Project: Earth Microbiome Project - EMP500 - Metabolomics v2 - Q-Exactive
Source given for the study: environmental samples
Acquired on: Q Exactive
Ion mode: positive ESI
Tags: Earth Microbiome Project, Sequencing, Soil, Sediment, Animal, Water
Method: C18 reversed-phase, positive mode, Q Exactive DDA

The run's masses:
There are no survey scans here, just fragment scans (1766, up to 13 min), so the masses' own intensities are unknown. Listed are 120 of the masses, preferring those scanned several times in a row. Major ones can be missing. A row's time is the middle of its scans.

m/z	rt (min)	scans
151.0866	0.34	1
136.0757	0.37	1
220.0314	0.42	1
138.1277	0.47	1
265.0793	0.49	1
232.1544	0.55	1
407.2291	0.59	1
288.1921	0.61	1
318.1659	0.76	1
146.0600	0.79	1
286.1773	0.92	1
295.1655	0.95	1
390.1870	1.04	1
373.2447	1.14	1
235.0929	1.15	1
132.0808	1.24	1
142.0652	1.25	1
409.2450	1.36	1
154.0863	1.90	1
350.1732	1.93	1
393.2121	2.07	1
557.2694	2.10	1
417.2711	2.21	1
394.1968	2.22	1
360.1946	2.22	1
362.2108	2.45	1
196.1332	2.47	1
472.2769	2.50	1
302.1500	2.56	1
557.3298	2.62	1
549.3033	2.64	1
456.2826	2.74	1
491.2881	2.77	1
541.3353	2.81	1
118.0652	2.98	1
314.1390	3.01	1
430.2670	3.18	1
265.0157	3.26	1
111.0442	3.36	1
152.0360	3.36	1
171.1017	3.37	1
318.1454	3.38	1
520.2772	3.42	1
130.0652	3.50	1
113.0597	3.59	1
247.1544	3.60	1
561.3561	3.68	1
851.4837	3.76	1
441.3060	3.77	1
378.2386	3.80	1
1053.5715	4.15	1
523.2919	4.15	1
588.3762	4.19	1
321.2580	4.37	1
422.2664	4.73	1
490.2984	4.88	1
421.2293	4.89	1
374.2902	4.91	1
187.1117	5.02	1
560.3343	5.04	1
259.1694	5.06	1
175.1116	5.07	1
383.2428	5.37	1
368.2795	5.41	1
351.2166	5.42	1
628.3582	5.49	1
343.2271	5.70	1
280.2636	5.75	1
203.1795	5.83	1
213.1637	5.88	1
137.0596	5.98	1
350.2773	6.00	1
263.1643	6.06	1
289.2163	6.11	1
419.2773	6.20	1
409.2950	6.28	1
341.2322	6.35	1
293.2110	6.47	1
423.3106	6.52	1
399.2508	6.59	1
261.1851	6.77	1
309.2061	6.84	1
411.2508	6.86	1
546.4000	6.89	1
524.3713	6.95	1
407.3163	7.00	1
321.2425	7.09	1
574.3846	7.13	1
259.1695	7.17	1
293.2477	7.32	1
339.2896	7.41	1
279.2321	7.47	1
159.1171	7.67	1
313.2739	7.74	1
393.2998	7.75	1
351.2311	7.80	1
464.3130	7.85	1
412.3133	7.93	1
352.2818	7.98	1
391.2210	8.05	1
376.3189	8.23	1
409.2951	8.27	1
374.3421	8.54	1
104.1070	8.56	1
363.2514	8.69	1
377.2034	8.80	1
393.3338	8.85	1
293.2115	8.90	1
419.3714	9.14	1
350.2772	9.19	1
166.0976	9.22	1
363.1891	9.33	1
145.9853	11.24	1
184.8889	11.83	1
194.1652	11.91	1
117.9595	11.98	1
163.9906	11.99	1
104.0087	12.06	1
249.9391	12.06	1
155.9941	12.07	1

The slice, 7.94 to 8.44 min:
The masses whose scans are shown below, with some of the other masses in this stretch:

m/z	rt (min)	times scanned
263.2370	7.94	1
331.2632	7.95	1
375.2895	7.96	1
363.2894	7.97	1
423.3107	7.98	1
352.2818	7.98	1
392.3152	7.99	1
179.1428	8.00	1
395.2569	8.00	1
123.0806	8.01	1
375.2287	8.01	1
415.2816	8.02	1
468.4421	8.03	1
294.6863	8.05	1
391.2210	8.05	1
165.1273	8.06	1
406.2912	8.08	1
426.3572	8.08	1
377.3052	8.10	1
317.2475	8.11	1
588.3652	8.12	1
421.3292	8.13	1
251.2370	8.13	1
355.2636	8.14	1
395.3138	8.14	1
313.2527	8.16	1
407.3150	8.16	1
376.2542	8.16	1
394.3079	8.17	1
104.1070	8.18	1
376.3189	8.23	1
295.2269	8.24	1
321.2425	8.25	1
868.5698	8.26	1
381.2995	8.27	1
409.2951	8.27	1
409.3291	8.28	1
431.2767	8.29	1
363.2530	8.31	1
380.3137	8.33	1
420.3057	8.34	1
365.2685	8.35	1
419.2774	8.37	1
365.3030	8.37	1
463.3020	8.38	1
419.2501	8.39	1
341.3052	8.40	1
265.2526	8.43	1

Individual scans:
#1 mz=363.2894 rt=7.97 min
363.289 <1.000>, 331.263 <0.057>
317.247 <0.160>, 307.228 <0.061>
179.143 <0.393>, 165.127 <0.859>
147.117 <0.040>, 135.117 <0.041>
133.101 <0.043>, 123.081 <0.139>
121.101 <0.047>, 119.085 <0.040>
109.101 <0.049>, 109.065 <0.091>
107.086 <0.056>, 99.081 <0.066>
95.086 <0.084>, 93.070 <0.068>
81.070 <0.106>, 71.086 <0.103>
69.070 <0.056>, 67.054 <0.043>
The ion is C23H39O3+. Confidence 0.97.
Peaks:
  67.054 = C5H7+
  69.070 = C5H9+
  71.086 = C5H11+
  81.070 = C6H9+
  93.070 = C7H9+
  95.086 = C7H11+
  99.081 = C6H11O+
  107.086 = C8H11+
  109.065 = C7H9O+
  109.101 = C8H13+
  119.085 = C9H11+
  121.101 = C9H13+
  123.081 = C8H11O+
  133.101 = C10H13+
  135.117 = C10H15+
  147.117 = C11H15+
  165.127 = C11H17O+
  179.143 = C12H19O+
  307.228 = C19H31O3+ (C4H8 lost)
  317.247 = C21H33O2+ (C2H6O lost)
  331.263 = C22H35O2+ (CH4O lost)
  363.289 = C23H39O3+ precursor

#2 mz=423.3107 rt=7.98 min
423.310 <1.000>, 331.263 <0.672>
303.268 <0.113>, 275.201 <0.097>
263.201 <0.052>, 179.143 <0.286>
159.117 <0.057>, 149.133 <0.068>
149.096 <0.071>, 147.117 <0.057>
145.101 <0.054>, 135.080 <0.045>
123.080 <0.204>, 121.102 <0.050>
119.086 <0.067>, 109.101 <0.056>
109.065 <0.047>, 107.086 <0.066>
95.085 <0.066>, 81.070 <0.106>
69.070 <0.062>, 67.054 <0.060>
The ion is C25H43O5+. Confidence 0.97.
Peaks:
  67.054 = C5H7+
  69.070 = C5H9+
  81.070 = C6H9+
  95.085 = C7H11+
  107.086 = C8H11+
  109.065 = C7H9O+
  109.101 = C8H13+
  119.086 = C9H11+
  121.102 = C9H13+
  123.080 = C8H11O+
  135.080 = C9H11O+
  145.101 = C11H13+
  147.117 = C11H15+
  149.096 = C10H13O+
  149.133 = C11H17+
  159.117 = C12H15+
  179.143 = C12H19O+
  263.201 = C17H27O2+
  275.201 = C18H27O2+
  303.268 = C21H35O+
  331.263 = C22H35O2+ (C3H8O3 lost)
  423.310 = C25H43O5+ precursor

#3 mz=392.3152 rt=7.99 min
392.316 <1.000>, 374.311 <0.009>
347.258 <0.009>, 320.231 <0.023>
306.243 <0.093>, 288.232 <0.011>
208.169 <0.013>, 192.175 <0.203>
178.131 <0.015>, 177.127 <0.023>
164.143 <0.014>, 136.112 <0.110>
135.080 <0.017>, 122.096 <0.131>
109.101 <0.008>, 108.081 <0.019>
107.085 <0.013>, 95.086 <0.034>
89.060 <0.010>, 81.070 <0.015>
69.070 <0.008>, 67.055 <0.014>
The ion is C24H42NO3+. Confidence 0.96.
Peaks:
  67.055 = C5H7+
  69.070 = C5H9+
  81.070 = C6H9+
  95.086 = C7H11+
  107.085 = C8H11+
  108.081 = C7H10N+
  109.101 = C8H13+
  122.096 = C8H12N+
  135.080 = C9H11O+
  136.112 = C9H14N+
  164.143 = C11H18N+
  177.127 = C12H17O+
  192.175 = C13H22N+
  208.169 = C13H22NO+
  288.232 = C19H30NO+
  306.243 = C19H32NO2+ (C5H10O lost)
  347.258 = C22H35O3+ (C2H7N lost)
  392.316 = C24H42NO3+ precursor

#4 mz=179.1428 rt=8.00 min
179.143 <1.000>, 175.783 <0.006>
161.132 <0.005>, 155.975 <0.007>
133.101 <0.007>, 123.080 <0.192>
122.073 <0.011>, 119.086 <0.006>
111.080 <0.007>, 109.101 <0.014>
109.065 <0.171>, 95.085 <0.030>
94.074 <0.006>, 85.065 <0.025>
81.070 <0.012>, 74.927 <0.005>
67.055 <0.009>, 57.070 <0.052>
The ion is C12H19O+. Confidence 1.00.
Peaks:
  57.070 = C4H9+
  67.055 = C5H7+
  81.070 = C6H9+ (C6H10O lost)
  85.065 = C5H9O+ (C7H10 lost)
  95.085 = C7H11+ (C5H8O lost)
  109.065 = C7H9O+ (C5H10 lost)
  109.101 = C8H13+ (C4H6O lost)
  123.080 = C8H11O+ (C4H8 lost)
  179.143 = C12H19O+ precursor

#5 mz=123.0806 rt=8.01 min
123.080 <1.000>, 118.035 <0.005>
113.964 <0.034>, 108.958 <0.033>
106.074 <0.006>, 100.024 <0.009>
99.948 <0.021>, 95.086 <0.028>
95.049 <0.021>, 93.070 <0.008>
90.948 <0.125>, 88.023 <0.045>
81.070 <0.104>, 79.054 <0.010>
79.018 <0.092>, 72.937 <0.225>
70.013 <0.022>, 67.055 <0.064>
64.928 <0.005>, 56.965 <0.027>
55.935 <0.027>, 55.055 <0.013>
C8H11O+; most likely C8H10O as [M+H]+. No structure assigned.

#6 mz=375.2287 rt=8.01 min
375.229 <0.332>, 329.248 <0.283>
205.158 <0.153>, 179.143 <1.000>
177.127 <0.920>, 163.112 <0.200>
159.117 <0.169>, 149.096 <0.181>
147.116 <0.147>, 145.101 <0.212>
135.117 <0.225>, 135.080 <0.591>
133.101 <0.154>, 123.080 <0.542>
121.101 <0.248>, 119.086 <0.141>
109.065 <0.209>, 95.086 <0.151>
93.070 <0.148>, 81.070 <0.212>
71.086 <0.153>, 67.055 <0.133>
By mass alone: 163.112 C11H15O+, 159.117 C12H15+, 149.096 C10H13O+, 147.116 C11H15+, 145.101 C11H13+, 135.117 C10H15+, 135.080 C9H11O+, 133.101 C10H13+, 123.080 C8H11O+, 121.101 C9H13+, 119.086 C9H11+, 109.065 C7H9O+, 95.086 C7H11+, 93.070 C7H9+, 81.070 C6H9+, 71.086 C5H11+, 67.055 C5H7+. Candidate ion formulas, none certain: C21H31N2O4+, score 0.23. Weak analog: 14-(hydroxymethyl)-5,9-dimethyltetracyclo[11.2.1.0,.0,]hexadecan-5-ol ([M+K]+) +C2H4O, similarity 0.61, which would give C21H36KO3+.

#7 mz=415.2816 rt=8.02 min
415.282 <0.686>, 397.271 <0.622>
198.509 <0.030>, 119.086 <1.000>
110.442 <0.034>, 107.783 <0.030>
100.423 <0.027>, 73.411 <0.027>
C24H40NaO4+; most likely C24H40O4 as [M+Na]+. No structure assigned. Confidence 0.88.
Ranked candidates for C24H40O4 [M+Na]+:
  Deoxycholic acid, CC(CCC(=O)O)C1CCC2C3CCC4CC(O)CCC4(C)C3CC(O)C12C: 18%
  Hyodeoxycholic acid, CC(CCC(=O)O)C1CCC2C3CC(O)C4CC(O)CCC4(C)C3CCC12C: 9%
  CCCCC(CC)CC(O)C=CC1C(O)CC2CC(=CCCCC(=O)O)CC21: 8%
  Isodeoxycholic acid, CC(CCC(=O)O)C1CCC2C3C(O)CC4CCCCC4(C)C3CC(O)C12C: 6%
  CCCCC1(C(O)C=CC2CCC(=O)C2CCCCCCCC(=O)O)CCC1: 5%
  not listed: 54%
Peaks:
  119.086 = C9H11+
  397.271 = C24H38NaO3+ (H2O lost)
  415.282 = C24H40NaO4+ precursor

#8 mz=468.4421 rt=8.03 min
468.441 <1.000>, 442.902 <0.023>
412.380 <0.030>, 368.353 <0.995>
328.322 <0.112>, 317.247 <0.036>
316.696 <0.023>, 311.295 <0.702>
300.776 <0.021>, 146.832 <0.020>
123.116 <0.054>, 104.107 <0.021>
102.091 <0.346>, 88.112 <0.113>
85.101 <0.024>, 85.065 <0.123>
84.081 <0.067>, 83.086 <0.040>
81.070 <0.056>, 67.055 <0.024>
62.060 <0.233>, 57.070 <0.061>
Likely CCCCCCCCCCCCCCCCCC(=O)OCCN1C(C)(C)CC(O)CC1(C)C or a close isomer (C29H57NO3, [M+H]+). Confidence 0.71. Likely class: Fatty Acyls.
Peaks:
  57.070 = C4H9+
  62.060 = C2H8NO+
  81.070 = C6H9+
  83.086 = C6H11+
  84.081 = C5H10N+
  85.065 = C5H9O+
  88.112 = C5H14N+
  102.091 = C5H12NO+
  123.116 = C9H15+
  311.295 = C20H39O2+
  328.322 = C20H42NO2+
  368.353 = C23H46NO2+
  468.441 = C29H58NO3+ precursor

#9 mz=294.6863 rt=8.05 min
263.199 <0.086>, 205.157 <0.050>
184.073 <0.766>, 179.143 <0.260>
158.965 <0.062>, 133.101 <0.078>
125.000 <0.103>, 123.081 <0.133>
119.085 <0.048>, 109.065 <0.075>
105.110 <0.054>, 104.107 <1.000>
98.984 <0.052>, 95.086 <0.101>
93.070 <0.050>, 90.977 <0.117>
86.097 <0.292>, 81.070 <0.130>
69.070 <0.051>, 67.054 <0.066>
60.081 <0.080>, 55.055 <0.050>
By mass alone: 93.070 C7H9+, 86.097 C5H12N+, 81.070 C6H9+, 69.070 C5H9+, 67.054 C5H7+, 60.081 C3H10N+, 55.055 C4H7+.

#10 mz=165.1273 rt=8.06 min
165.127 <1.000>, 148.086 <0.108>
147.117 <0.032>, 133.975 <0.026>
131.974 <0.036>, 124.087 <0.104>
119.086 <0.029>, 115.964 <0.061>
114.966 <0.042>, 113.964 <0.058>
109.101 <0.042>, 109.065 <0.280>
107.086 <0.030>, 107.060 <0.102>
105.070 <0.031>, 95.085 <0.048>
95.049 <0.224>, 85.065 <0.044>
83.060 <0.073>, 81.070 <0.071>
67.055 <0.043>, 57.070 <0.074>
The ion is C11H17O+. Confidence 0.99.
Peaks:
  57.070 = C4H9+
  67.055 = C5H7+ (C6H10O lost)
  81.070 = C6H9+ (C5H8O lost)
  85.065 = C5H9O+ (C6H8 lost)
  95.049 = C6H7O+ (C5H10 lost)
  95.085 = C7H11+ (C4H6O lost)
  105.070 = C8H9+ (C3H8O lost)
  107.086 = C8H11+ (C3H6O lost)
  109.065 = C7H9O+ (C4H8 lost)
  109.101 = C8H13+ (C3H4O lost)
  119.086 = C9H11+ (C2H6O lost)
  147.117 = C11H15+ (H2O lost)
  165.127 = C11H17O+ precursor

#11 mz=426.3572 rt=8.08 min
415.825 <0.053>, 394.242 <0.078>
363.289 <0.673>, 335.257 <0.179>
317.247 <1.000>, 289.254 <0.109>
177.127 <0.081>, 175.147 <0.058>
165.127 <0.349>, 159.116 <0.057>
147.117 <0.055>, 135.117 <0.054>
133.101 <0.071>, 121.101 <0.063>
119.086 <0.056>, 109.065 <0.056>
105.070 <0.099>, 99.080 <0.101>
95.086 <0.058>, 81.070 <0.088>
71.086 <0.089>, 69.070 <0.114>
By mass alone: 165.127 C11H17O+, 147.117 C11H15+, 135.117 C10H15+, 133.101 C10H13+, 121.101 C9H13+, 119.086 C9H11+, 109.065 C7H9O+, 105.070 C8H9+, 99.080 C6H11O+, 95.086 C7H11+, 81.070 C6H9+, 71.086 C5H11+, 69.070 C5H9+. Candidate ion formulas, none certain: C25H48NO4+, score 0.26.

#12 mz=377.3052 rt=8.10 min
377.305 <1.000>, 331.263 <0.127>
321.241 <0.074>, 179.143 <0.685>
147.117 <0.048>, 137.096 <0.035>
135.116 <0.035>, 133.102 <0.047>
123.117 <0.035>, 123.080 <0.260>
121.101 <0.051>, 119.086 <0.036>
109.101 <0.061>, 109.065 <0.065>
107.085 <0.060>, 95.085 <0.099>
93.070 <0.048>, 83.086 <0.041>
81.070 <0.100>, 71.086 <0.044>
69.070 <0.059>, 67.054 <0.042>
The ion is C24H41O3+. Confidence 0.99. Likely class: Fatty Acyls.
Peaks:
  67.054 = C5H7+
  69.070 = C5H9+
  71.086 = C5H11+
  81.070 = C6H9+
  83.086 = C6H11+
  93.070 = C7H9+
  95.085 = C7H11+
  107.085 = C8H11+
  109.065 = C7H9O+
  109.101 = C8H13+
  119.086 = C9H11+
  121.101 = C9H13+
  123.080 = C8H11O+
  123.117 = C9H15+
  133.102 = C10H13+
  135.116 = C10H15+
  137.096 = C9H13O+
  147.117 = C11H15+
  179.143 = C12H19O+
  331.263 = C22H35O2+ (C2H6O lost)
  377.305 = C24H41O3+ precursor

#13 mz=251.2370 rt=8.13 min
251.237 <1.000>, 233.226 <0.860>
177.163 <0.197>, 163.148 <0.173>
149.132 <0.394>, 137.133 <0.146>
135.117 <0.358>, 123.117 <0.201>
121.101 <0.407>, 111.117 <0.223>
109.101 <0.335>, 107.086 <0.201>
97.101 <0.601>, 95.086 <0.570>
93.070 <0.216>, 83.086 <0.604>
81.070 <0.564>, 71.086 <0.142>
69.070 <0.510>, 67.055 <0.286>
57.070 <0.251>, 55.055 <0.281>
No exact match. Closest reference: FA 18:1 ([M+H-H2O]+ 265.2526), shifted by -14.0157 (-CH2). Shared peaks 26, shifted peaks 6. Ion formula C17H31O+.
Peaks:
  55.055 = C4H7+
  57.070 = C4H9+
  67.055 = C5H7+
  69.070 = C5H9+
  71.086 = C5H11+
  81.070 = C6H9+
  83.086 = C6H11+
  93.070 = C7H9+
  95.086 = C7H11+
  97.101 = C7H13+
  107.086 = C8H11+
  109.101 = C8H13+
  111.117 = C8H15+
  121.101 = C9H13+
  123.117 = C9H15+
  135.117 = C10H15+
  137.133 = C10H17+
  149.132 = C11H17+
  163.148 = C12H19+ (C5H12O lost)
  177.163 = C13H21+ (C4H10O lost)
  233.226 = C17H29+ (H2O lost)
  251.237 = C17H31O+ precursor

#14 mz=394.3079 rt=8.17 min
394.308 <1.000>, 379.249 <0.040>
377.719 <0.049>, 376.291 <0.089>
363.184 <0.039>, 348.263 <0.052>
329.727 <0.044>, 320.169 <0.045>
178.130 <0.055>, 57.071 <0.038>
The ion is C25H41NNaO+. Another ion of the same compound would help confirm this.

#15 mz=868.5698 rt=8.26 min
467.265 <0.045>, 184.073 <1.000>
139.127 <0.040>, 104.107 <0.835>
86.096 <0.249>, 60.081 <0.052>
By mass alone: 104.107 C5H14NO+, 86.096 C5H12N+.

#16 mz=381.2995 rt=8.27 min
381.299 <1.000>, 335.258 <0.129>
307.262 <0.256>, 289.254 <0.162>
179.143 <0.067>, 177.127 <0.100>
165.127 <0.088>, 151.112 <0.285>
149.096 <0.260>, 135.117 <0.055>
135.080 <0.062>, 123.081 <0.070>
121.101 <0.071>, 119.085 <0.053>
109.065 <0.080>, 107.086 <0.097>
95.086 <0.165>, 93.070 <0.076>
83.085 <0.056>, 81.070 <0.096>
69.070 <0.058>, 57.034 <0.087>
Tentative composition C23H41O4+. Confidence 0.70.
Peaks:
  57.034 = C3H5O+
  69.070 = C5H9+
  81.070 = C6H9+
  83.085 = C6H11+
  93.070 = C7H9+
  95.086 = C7H11+
  107.086 = C8H11+
  109.065 = C7H9O+
  119.085 = C9H11+
  121.101 = C9H13+
  123.081 = C8H11O+
  135.080 = C9H11O+
  135.117 = C10H15+
  149.096 = C10H13O+
  151.112 = C10H15O+
  165.127 = C11H17O+
  177.127 = C12H17O+
  179.143 = C12H19O+
  289.254 = C20H33O+ (C3H8O3 lost)
  307.262 = C20H35O2+ (C3H6O2 lost)
  335.258 = C21H35O3+ (C2H6O lost)
  381.299 = C23H41O4+ precursor

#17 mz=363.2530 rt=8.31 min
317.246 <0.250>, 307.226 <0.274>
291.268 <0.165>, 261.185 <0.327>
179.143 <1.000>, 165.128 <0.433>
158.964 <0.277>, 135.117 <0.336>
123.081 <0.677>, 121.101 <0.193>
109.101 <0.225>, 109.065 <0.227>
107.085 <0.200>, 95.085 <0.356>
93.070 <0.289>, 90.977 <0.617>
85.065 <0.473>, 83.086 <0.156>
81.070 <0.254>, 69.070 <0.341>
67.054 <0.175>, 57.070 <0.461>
The ion is C22H35O4+. Confidence 0.96.
Peaks:
  57.070 = C4H9+
  67.054 = C5H7+
  69.070 = C5H9+
  81.070 = C6H9+
  83.086 = C6H11+
  85.065 = C5H9O+
  93.070 = C7H9+
  95.085 = C7H11+
  107.085 = C8H11+
  109.065 = C7H9O+
  109.101 = C8H13+
  121.101 = C9H13+
  123.081 = C8H11O+
  135.117 = C10H15+
  165.128 = C11H17O+
  179.143 = C12H19O+
  261.185 = C17H25O2+
  291.268 = C20H35O+ (C2O3 lost)
  307.226 = C19H31O3+ (C3H4O lost)
  317.246 = C21H33O2+ (CH2O2 lost)

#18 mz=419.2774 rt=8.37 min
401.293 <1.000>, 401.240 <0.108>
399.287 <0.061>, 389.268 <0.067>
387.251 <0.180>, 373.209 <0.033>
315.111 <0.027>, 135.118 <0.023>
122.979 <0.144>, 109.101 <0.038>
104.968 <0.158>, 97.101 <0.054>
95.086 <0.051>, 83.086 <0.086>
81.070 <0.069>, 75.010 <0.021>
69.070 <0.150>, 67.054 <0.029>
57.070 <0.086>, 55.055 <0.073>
Neutral losses: CH4O to 387.251. By mass alone: 97.101 C7H13+, 95.086 C7H11+, 83.086 C6H11+, 81.070 C6H9+, 69.070 C5H9+, 57.070 C4H9+, 55.055 C4H7+.

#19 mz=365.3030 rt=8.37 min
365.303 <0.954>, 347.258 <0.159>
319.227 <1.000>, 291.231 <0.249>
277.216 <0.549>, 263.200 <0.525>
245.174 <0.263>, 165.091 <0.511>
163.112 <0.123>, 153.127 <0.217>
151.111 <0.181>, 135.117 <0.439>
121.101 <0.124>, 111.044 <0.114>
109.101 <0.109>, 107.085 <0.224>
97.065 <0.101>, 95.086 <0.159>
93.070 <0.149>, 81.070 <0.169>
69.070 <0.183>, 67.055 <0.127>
Tentative composition C21H42NaO3+. Another ion of the same compound would help confirm this.

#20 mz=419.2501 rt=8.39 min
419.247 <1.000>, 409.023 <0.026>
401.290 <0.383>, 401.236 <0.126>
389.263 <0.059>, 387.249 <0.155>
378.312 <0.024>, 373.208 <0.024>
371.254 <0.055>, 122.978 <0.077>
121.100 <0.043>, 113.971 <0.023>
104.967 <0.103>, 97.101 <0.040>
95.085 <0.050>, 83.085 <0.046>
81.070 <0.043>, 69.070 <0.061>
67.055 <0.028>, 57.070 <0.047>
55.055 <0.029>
By mass alone: 97.101 C7H13+, 95.085 C7H11+, 83.085 C6H11+, 81.070 C6H9+, 69.070 C5H9+, 67.055 C5H7+, 57.070 C4H9+, 55.055 C4H7+.

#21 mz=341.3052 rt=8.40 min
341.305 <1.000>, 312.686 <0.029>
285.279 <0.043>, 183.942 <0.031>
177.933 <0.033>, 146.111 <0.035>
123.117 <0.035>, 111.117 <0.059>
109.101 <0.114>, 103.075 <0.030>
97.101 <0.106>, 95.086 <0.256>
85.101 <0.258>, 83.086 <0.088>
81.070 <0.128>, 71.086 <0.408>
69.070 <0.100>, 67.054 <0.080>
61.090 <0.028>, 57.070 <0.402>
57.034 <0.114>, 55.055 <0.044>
The ion is C21H41O3+. Confidence 1.00. Likely class: Glycerolipids.
Peaks:
  55.055 = C4H7+
  57.034 = C3H5O+
  57.070 = C4H9+
  67.054 = C5H7+
  69.070 = C5H9+
  71.086 = C5H11+
  81.070 = C6H9+
  83.086 = C6H11+
  85.101 = C6H13+
  95.086 = C7H11+
  97.101 = C7H13+
  103.075 = C5H11O2+
  109.101 = C8H13+
  111.117 = C8H15+
  123.117 = C9H15+
  285.279 = C18H37O2+ (C3H4O lost)
  341.305 = C21H41O3+ precursor

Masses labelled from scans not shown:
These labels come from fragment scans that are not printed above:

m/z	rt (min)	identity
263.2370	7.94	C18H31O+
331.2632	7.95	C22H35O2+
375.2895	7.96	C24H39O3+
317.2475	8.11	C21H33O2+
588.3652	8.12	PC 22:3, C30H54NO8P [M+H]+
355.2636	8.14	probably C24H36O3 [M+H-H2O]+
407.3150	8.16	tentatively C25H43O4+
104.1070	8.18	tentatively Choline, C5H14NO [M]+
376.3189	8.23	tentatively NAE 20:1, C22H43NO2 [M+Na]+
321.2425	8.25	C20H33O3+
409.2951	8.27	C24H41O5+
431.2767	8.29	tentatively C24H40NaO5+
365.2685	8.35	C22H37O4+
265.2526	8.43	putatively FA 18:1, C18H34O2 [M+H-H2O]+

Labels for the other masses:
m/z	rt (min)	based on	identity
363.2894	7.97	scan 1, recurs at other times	C23H39O3+ (perhaps background, or a peak's tail)
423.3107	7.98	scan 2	C25H43O5+
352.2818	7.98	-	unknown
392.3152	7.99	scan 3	C24H42NO3+
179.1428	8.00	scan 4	C12H19O+
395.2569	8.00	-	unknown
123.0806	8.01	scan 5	probably C8H10O [M+H]+
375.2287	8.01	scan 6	unknown
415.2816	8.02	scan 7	probably C24H40O4 [M+Na]+
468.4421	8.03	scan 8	likely CCCCCCCCCCCCCCCCCC(=O)OCCN1C(C)(C)CC(O)CC1(C)C or an isomer, C29H57NO3 [M+H]+, usually a lab contaminant
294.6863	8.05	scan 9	unknown
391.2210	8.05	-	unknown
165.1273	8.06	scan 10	C11H17O+
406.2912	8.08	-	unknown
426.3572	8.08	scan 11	unknown
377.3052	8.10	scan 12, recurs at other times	C24H41O3+ (perhaps background, or a peak's tail)
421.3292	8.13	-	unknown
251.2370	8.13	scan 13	C17H31O+
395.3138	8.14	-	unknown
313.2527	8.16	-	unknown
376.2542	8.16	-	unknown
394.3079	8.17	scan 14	probably C25H41NNaO+
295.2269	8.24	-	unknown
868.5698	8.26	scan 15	unknown
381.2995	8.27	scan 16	tentatively C23H41O4+
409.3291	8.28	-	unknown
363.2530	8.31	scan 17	C22H35O4+
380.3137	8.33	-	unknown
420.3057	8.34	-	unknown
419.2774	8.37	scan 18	unknown
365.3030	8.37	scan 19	tentatively C21H42NaO3+
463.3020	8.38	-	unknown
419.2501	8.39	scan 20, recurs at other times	unknown (perhaps background, or a peak's tail)
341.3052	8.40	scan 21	C21H41O3+